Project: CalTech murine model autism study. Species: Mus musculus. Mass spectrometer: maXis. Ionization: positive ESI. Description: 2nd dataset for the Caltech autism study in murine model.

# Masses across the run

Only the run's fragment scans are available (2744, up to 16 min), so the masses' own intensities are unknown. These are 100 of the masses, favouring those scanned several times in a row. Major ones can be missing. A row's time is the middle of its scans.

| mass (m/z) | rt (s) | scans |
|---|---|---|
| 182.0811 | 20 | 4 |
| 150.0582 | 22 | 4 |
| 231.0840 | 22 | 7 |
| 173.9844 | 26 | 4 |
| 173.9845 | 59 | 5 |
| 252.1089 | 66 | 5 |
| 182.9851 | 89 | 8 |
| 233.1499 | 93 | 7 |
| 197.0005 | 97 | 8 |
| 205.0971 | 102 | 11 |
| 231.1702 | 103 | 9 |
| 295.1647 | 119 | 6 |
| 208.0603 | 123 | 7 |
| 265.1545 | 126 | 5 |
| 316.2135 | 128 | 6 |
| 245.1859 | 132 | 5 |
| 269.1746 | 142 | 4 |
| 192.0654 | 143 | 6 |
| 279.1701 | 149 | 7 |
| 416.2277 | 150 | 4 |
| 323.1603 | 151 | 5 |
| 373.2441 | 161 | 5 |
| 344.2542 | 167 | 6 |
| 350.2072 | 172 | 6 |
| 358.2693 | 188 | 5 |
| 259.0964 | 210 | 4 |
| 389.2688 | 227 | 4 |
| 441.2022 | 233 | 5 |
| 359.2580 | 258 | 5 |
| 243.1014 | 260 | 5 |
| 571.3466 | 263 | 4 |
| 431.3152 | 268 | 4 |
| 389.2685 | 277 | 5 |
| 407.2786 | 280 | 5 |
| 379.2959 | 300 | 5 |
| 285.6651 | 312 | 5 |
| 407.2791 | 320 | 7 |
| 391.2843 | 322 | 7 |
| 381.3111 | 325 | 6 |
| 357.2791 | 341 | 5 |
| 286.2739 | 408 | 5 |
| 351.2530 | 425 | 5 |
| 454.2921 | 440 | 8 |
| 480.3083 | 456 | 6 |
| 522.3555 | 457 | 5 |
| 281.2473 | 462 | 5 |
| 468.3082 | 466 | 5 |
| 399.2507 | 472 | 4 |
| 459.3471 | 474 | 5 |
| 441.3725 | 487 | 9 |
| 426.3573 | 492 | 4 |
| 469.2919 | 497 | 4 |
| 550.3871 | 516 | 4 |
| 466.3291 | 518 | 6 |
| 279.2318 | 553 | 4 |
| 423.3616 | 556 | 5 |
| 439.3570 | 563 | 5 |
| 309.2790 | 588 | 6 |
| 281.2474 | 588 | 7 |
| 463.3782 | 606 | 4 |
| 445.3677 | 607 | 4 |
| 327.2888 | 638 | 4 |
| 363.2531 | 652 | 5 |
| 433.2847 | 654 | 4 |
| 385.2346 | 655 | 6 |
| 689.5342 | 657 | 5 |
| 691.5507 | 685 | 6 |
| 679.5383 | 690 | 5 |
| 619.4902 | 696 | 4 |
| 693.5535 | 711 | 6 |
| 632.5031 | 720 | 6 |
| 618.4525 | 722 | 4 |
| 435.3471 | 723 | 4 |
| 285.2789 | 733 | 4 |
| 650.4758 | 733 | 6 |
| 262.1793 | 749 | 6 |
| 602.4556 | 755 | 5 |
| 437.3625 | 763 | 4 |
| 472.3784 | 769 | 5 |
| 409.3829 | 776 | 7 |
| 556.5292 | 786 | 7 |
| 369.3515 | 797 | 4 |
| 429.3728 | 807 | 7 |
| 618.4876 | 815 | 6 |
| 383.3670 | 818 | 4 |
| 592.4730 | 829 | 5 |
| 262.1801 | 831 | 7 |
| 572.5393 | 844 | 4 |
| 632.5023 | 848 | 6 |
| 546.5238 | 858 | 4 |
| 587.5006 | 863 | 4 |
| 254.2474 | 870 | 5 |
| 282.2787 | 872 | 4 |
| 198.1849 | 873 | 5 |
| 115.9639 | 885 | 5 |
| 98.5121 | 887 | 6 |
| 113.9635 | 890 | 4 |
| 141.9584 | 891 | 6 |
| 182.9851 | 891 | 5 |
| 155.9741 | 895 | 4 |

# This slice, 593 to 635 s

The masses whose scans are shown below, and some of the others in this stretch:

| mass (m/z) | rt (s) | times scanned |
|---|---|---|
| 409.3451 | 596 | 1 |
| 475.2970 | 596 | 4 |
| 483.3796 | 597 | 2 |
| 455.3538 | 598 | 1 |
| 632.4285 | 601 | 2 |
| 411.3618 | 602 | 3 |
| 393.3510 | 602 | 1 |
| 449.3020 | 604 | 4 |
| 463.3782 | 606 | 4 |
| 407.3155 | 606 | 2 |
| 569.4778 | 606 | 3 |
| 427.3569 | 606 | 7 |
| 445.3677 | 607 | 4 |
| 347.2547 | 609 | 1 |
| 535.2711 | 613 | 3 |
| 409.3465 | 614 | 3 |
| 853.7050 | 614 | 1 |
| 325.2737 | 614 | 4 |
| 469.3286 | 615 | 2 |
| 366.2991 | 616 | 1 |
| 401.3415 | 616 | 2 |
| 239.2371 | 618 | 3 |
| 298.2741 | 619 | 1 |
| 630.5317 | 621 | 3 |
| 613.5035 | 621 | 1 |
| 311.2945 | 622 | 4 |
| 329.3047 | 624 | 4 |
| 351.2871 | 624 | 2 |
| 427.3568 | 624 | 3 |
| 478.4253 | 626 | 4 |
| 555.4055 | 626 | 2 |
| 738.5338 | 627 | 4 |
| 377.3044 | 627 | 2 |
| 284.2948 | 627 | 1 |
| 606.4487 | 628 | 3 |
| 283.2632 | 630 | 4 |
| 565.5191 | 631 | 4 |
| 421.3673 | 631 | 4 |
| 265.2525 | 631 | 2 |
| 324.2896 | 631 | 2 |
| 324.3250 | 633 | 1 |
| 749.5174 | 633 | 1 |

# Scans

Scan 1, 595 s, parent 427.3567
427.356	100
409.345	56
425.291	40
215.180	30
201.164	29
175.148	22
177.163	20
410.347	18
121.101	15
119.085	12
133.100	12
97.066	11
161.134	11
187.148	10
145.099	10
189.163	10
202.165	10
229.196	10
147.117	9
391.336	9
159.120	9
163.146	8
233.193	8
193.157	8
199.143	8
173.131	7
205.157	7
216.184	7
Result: Ion C29H47O2+, likely [M+H]+ of C29H46O2; structure open. Estimated probability 0.78.
Fragment ions: 427.356 = C29H47O2+ (precursor); 409.345 = C29H45O+ (H2O lost); 391.336 = C29H43+ (2 H2O lost); 215.180 = C16H23+; 201.164 = C15H21+; 187.148 = C14H19+; 177.163 = C13H21+; 175.148 = C13H19+; 147.117 = C11H15+; 121.101 = C9H13+; 119.085 = C9H11+; 97.066 = C6H9O+

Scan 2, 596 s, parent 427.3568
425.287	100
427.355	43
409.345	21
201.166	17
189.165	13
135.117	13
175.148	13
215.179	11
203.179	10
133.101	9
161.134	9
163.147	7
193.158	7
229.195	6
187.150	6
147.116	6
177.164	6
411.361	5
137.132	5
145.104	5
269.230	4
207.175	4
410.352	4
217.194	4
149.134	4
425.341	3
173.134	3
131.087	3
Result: Ion C29H47O2+, likely [M+H]+ of C29H46O2; structure open.

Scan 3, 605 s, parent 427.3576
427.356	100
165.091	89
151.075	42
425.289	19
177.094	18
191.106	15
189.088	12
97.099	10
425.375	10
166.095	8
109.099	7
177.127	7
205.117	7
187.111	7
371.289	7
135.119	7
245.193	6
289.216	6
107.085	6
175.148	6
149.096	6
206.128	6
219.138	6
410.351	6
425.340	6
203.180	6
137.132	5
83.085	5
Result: Tentative composition C29H47O2+. Estimated probability 0.72. Class: Prenol lipids.
Fragment ions: 427.356 = C29H47O2+ (precursor); 289.216 = C19H29O2+; 219.138 = C14H19O2+; 203.180 = C15H23+; 191.106 = C12H15O2+; 187.111 = C13H15O+; 177.127 = C12H17O+; 175.148 = C13H19+; 165.091 = C10H13O2+; 151.075 = C9H11O2+; 149.096 = C10H13O+; 137.132 = C10H17+; 107.085 = C8H11+; 83.085 = C6H11+
Ranked candidates for C29H46O2 [M+H]+: CC(C)=CCCC(C)=CCCC(C)CCCC1(C)CCc2c(C)c(O)c(C)c(C)c2O1: 0.21; CCCCCC=CCC=CCCCCCCCC1(C)CCc2cc(O)c(C)c(C)c2O1: 0.17; Cc1c(C)c2c(c(C)c1O)CCC(C)(CCCC(C)CC=CC(C)C=CCC(C)C)O2: 0.04; not listed: 0.58

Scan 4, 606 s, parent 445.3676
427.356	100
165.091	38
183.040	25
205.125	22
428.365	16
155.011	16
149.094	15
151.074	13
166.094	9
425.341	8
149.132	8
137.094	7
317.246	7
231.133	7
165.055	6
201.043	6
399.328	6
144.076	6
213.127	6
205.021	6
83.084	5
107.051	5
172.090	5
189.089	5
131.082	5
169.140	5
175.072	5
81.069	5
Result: Ion formula C29H49O3+; adduct and structure open. Estimated probability 0.91.
Fragment ions: 428.365 = C29H48O2+•; 427.356 = C29H47O2+ (H2O lost); 213.127 = C15H17O+; 165.091 = C10H13O2+; 165.055 = C9H9O3+; 149.132 = C11H17+; 81.069 = C6H9+

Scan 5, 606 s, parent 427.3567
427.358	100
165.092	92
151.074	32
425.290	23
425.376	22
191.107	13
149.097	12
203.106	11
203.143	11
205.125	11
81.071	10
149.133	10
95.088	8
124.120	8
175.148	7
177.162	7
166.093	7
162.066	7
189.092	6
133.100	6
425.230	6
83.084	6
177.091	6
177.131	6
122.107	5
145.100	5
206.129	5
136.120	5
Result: Ion C29H47O2+, likely [M+H]+ of C29H46O2; structure open.

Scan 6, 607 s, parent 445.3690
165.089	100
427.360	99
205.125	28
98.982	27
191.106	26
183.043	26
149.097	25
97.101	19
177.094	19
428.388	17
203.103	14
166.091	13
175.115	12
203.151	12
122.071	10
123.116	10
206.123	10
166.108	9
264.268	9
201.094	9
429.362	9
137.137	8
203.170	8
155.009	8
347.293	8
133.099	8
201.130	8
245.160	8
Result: Ion formula C29H49O3+; adduct and structure open. A better scan would help confirm this. Much of the strong signal is not assigned to this ion.

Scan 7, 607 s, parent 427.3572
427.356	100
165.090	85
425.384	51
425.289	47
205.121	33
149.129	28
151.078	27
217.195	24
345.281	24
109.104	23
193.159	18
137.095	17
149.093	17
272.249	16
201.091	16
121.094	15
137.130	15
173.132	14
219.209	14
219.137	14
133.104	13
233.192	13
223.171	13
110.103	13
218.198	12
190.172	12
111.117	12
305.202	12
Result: Tentative composition C29H47O2+.

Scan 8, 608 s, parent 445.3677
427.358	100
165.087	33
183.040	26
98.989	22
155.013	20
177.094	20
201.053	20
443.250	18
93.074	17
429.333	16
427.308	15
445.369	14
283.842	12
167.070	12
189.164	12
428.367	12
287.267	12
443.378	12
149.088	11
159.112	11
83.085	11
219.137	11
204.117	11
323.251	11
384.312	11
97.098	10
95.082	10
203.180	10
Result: Ion formula C29H49O3+; adduct and structure open.

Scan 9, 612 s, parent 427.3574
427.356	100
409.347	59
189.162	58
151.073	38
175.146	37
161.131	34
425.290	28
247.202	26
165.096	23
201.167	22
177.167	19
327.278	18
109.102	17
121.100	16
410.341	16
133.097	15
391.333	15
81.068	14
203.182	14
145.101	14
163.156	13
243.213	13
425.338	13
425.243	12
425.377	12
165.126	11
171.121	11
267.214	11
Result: Tentative composition C29H47O2+. Much of the strong signal is not assigned to this ion.

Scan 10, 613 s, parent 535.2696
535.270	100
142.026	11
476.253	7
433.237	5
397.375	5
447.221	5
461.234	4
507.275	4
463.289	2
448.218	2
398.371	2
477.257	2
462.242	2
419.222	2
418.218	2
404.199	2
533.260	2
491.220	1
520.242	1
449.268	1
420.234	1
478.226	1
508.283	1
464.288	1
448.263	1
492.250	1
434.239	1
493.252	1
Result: Precursor loses CO to 507.275, C3H2O3 to 449.268.

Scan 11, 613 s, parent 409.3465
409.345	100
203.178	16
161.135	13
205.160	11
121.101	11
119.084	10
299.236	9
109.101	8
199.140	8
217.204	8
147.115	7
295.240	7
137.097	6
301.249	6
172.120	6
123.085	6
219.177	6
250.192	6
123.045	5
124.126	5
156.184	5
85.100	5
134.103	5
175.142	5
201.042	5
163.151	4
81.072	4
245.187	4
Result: Tentative composition C29H45O+.

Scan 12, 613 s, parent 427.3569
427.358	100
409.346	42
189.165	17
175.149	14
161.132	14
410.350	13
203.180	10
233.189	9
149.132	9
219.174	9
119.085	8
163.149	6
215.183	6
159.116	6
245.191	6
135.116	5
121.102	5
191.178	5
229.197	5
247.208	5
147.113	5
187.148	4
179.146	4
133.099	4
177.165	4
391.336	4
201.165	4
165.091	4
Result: Ion C29H47O2+, likely [M+H]+ of C29H46O2; structure open. Estimated probability 0.77.
Fragment ions: 427.358 = C29H47O2+ (precursor); 409.346 = C29H45O+ (H2O lost); 391.336 = C29H43+ (2 H2O lost); 233.189 = C16H25O+; 219.174 = C15H23O+; 191.178 = C14H23+; 187.148 = C14H19+; 177.165 = C13H21+; 175.149 = C13H19+; 165.091 = C10H13O2+; 163.149 = C12H19+; 161.132 = C12H17+; 159.116 = C12H15+; 149.132 = C11H17+; 135.116 = C10H15+; 121.102 = C9H13+; 119.085 = C9H11+

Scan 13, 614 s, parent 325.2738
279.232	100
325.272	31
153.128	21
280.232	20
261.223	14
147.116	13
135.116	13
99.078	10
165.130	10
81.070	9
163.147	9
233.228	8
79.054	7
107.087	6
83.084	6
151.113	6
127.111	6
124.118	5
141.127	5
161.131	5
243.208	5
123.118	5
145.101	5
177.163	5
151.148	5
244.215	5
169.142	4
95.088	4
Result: Ion formula C20H37O3+; adduct and structure open. A better scan would help confirm this. Estimated probability 0.95.
Fragment ions: 325.272 = C20H37O3+ (precursor); 279.232 = C18H31O2+ (C2H6O lost); 177.163 = C13H21+; 161.131 = C12H17+; 153.128 = C10H17O+; 151.148 = C11H19+; 145.101 = C11H13+; 141.127 = C9H17O+; 127.111 = C8H15O+; 81.070 = C6H9+; 79.054 = C6H7+

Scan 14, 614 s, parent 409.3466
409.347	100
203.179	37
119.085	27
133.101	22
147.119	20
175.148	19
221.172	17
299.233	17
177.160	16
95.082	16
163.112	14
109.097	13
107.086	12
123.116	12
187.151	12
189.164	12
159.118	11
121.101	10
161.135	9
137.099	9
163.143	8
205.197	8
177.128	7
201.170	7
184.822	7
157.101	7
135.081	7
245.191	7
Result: Ion formula C29H45O+; adduct and structure open.

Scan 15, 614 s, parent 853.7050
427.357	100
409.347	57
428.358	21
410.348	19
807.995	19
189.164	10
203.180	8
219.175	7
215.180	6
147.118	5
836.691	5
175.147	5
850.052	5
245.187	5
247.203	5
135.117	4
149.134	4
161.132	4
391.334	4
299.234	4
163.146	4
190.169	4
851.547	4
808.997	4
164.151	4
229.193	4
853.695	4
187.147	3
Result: Tentative composition C58H93O4+. Another ion of the same compound would help confirm this. Estimated probability 0.66.
Fragment ions: 427.357 = C29H47O2+; 409.347 = C29H45O+; 215.180 = C16H23+; 189.164 = C14H21+; 175.147 = C13H19+; 161.132 = C12H17+; 135.117 = C10H15+

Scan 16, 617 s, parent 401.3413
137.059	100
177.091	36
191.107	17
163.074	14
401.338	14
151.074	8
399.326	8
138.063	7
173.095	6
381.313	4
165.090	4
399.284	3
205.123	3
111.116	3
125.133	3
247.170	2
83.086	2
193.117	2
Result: Ion formula C27H45O2+; adduct and structure open. Estimated probability 0.99. Class: Prenol lipids.
Fragment ions: 401.338 = C27H45O2+ (precursor); 177.091 = C11H13O2+; 173.095 = C12H13O+; 137.059 = C8H9O2+

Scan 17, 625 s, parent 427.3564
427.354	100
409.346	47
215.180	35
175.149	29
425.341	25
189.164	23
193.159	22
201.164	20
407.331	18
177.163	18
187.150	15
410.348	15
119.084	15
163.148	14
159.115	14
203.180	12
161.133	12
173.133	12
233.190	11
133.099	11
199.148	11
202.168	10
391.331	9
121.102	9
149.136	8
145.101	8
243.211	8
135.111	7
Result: Ion formula C29H47O2+; adduct and structure open. Estimated probability 1.00.
Fragment ions: 427.354 = C29H47O2+ (precursor); 409.346 = C29H45O+ (H2O lost); 243.211 = C18H27+; 233.190 = C16H25O+; 203.180 = C15H23+; 201.164 = C15H21+; 199.148 = C15H19+; 193.159 = C13H21O+; 189.164 = C14H21+; 177.163 = C13H21+; 175.149 = C13H19+; 173.133 = C13H17+; 163.148 = C12H19+; 161.133 = C12H17+; 145.101 = C11H13+

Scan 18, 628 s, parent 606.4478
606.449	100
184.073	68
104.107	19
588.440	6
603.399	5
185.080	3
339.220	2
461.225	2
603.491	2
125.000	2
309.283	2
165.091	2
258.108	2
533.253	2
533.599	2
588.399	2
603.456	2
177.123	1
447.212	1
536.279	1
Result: LPC 24:1, C32H64NO7P, [M+H]+; lysophosphatidylcholine by its class-specific fragments. The chain is known only by its carbons and double bonds.
Fragment ions: 606.449 = C32H65NO7P+ (precursor); 185.080 = C9H13O4+; 184.073 = C5H15NO4P+; 104.107 = C5H14NO+

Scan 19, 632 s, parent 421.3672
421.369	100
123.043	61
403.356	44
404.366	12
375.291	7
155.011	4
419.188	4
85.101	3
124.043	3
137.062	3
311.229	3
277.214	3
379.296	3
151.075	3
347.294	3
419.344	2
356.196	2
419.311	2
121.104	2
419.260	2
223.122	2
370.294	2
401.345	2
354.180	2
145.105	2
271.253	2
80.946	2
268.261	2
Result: Ion C27H49O3+, likely [M+H]+ of C27H48O3; structure open. Estimated probability 0.94.
Fragment ions: 421.369 = C27H49O3+ (precursor); 404.366 = C27H48O2+•; 403.356 = C27H47O2+ (H2O lost); 347.294 = C23H39O2+ (C4H10O lost); 151.075 = C9H11O2+; 123.043 = C7H7O2+; 85.101 = C6H13+

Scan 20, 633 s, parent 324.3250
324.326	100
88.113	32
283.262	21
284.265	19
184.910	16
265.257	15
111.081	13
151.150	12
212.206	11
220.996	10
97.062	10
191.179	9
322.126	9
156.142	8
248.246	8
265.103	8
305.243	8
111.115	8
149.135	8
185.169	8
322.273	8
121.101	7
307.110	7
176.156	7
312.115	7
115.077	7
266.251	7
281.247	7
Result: By mass alone: 121.101 C9H13+.

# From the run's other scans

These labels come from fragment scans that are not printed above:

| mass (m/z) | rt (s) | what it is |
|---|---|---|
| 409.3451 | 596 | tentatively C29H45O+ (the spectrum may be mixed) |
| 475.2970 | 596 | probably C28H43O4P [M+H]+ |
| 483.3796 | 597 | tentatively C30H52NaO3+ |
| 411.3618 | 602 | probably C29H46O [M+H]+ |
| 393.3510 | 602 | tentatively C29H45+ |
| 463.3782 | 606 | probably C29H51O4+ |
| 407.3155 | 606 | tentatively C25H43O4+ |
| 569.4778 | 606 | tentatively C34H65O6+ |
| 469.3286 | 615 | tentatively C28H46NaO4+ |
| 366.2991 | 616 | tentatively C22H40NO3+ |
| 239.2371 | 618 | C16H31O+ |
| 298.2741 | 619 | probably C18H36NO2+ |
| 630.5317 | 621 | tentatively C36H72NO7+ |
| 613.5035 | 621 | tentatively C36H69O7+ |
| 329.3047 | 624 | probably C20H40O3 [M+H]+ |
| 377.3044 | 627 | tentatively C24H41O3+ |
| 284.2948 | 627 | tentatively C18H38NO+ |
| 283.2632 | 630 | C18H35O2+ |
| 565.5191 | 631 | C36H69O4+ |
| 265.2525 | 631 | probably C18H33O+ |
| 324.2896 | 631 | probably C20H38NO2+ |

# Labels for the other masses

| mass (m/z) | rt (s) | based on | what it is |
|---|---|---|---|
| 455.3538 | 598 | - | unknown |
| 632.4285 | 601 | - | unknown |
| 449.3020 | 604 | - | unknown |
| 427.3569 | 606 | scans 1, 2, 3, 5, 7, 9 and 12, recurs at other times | probably C29H46O2 [M+H]+ (perhaps background, or a peak's tail) |
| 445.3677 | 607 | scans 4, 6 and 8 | C29H49O3+ |
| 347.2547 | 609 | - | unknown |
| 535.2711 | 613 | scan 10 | unknown |
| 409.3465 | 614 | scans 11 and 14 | tentatively C29H45O+ |
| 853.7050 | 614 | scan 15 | tentatively C58H93O4+ |
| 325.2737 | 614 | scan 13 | probably C20H37O3+ |
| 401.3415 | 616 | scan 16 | C27H45O2+ |
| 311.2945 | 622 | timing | probably [M+H-H2O]+ of the molecule that gives 329.3047 (C20H40O3) |
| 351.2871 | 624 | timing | probably [M+Na]+ of the molecule that gives 329.3047 (C20H40O3) |
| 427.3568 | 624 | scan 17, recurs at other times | C29H47O2+ (perhaps background, or a peak's tail) |
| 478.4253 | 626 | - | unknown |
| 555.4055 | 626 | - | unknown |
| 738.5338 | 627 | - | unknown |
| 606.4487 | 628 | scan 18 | LPC 24:1, C32H64NO7P [M+H]+ |
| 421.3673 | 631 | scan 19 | probably C27H48O3 [M+H]+ |
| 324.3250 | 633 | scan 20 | unknown |
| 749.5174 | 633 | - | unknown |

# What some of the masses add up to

- At 624 s, 3 masses probably come from one molecule, C20H40O3: 329.3047 [M+H]+, 351.2871 [M+Na]+ and 311.2945 [M+H-H2O]+.